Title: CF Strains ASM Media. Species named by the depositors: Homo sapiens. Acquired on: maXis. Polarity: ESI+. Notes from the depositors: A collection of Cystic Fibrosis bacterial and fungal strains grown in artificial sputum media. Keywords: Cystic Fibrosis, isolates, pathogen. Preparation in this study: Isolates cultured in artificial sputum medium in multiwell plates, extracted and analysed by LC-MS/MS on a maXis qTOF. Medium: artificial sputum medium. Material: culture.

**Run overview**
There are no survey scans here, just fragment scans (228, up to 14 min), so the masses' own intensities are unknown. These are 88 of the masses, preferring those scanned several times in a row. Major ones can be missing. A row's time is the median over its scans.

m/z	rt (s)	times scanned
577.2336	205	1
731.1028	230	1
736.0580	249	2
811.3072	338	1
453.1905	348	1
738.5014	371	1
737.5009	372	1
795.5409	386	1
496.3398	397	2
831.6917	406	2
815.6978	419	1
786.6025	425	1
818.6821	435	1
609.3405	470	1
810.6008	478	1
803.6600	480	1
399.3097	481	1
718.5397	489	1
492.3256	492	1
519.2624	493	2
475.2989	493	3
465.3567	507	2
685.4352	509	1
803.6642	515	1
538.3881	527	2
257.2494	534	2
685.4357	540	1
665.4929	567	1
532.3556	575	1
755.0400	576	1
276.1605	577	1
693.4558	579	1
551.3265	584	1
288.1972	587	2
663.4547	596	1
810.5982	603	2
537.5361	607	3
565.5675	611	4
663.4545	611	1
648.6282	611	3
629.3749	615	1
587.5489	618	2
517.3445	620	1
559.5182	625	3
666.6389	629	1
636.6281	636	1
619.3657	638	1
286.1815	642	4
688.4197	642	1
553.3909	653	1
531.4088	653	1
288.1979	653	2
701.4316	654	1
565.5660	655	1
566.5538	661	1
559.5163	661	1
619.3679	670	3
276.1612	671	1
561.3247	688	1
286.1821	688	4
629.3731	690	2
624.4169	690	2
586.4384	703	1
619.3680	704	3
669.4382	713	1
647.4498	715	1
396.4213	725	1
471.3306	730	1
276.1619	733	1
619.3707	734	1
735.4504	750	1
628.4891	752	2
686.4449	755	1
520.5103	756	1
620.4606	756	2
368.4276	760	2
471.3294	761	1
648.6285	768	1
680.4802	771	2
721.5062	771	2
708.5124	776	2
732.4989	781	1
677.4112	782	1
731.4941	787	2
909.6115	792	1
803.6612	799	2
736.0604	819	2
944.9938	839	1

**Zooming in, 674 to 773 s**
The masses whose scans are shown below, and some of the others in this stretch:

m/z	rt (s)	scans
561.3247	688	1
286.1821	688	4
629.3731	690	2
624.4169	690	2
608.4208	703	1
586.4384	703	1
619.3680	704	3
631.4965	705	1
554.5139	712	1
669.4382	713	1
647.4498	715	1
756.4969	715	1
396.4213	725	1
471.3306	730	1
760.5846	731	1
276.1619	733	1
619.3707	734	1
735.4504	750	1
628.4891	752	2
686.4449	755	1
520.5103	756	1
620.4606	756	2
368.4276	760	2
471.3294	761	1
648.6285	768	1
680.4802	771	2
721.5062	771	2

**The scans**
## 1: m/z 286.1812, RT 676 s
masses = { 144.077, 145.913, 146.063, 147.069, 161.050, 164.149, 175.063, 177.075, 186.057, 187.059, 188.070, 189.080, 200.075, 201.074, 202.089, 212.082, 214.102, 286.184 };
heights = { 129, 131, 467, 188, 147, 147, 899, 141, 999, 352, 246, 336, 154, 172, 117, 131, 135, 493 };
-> Ion C18H24NO2+, likely [M+H]+ of C18H23NO2; structure open. Much of the strong signal is not assigned to this ion.

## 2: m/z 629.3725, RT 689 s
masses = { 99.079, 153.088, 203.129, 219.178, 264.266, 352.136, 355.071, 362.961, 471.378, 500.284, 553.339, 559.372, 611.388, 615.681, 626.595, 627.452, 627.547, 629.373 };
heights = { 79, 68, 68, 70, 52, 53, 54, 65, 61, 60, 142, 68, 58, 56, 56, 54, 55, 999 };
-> Tentative composition C38H55NaO4P+. Another ion of the same compound would help confirm this.

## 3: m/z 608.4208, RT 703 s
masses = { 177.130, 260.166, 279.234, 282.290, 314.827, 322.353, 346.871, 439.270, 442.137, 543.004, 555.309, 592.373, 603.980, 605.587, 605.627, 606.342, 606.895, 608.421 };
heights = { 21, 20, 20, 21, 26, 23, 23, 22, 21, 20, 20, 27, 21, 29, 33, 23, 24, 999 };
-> Tentative composition C36H60NNaO3P+. Another ion of the same compound would help confirm this.

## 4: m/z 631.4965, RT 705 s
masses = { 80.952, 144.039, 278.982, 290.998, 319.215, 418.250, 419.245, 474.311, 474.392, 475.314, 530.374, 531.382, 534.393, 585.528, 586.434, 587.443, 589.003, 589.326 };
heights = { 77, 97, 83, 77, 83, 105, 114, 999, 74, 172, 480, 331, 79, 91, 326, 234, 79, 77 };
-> Tentative composition C37H68NaO6+. A better scan would help confirm this. Much of the strong signal is not assigned to this ion.

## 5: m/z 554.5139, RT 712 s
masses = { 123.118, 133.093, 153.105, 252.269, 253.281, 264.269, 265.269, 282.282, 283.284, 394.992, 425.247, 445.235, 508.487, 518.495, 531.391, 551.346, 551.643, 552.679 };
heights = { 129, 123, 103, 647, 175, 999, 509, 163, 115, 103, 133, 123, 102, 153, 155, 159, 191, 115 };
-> Probably Cer 34:1;O3, C34H67NO4, as [M+H]+.

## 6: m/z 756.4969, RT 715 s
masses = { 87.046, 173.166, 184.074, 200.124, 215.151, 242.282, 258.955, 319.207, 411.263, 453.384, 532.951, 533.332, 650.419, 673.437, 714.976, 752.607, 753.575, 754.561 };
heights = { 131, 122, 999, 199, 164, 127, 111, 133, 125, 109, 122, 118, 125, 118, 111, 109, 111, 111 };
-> A weak lead: LPC 36:10, C44H70NO7P, [M+H]+.

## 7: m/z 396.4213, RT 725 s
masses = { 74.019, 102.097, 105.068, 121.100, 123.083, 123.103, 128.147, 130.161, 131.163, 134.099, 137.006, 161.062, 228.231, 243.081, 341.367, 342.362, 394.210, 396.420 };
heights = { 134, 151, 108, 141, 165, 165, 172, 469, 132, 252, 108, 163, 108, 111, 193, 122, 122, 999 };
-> Tentative composition C26H54NO+. A better scan would help confirm this. Much of the strong signal is not assigned to this ion.

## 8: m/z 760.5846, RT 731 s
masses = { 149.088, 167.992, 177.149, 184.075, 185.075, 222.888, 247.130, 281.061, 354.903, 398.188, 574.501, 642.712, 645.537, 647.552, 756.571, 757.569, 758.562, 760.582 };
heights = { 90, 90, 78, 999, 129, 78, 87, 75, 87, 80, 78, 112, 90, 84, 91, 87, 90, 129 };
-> Ion C42H83NO8P+, likely [M+H]+ of C42H82NO8P; structure open. Class: Glycerophospholipids.
Peaks: 177.149 C9H21O3+; 184.075 C12H10NO+; 645.537 C41H74O3P+; 647.552 C41H76O3P+; 760.582 C42H83NO8P+ (precursor)

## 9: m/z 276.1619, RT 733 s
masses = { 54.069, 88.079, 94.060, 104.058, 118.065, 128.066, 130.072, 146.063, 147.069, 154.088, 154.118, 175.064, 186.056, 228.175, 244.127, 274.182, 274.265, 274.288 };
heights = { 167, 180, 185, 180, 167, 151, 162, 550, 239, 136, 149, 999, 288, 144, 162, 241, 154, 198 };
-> The ion is C16H22NO3+. A better scan would help confirm this. Much of the strong signal is not assigned to this ion.

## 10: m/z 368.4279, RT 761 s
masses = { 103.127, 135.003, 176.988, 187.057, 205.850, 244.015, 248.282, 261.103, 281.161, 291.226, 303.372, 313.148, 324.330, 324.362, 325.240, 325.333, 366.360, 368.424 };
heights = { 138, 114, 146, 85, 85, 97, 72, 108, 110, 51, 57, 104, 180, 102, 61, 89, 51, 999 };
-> Tentative composition C25H54N+. A better scan would help confirm this.

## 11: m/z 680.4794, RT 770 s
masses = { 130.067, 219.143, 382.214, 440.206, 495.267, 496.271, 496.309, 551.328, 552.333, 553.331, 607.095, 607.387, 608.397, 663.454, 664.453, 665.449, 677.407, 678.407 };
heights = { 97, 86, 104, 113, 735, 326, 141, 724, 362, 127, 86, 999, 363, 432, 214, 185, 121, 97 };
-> Tentative composition C42H67NO4P+. Class: Organic phosphoric acids and derivatives.
Peaks: 382.214 C20H33NO4P+; 495.267 C30H40O4P+; 551.328 C34H48O4P+; 607.387 C38H56O4P+ loss of C4H11N; 663.454 C42H64O4P+ loss of NH3; 664.453 C41H63NO4P+ loss of CH4

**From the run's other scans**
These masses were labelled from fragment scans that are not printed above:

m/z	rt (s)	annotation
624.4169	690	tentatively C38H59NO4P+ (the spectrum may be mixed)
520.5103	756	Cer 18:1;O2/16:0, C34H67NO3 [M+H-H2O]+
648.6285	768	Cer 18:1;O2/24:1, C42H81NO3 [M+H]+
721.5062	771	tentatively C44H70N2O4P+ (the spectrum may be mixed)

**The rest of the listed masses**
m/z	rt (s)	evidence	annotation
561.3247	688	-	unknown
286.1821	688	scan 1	probably C18H23NO2 [M+H]+ (the spectrum may be mixed)
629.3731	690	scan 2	tentatively C38H55NaO4P+
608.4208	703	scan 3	tentatively C36H60NNaO3P+
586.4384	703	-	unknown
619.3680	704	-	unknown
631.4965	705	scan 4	tentatively C37H68NaO6+ (the spectrum may be mixed)
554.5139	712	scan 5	likely Cer 34:1;O3, C34H67NO4 [M+H]+
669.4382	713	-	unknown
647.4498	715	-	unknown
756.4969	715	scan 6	tentatively LPC 36:10, C44H70NO7P [M+H]+
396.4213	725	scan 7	tentatively C26H54NO+ (the spectrum may be mixed)
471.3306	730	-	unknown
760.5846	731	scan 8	probably C42H82NO8P [M+H]+
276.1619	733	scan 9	probably C16H22NO3+ (the spectrum may be mixed)
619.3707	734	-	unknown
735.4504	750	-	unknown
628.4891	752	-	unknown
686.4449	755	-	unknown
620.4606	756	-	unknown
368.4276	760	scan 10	tentatively C25H54N+
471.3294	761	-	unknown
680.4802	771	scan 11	tentatively C42H67NO4P+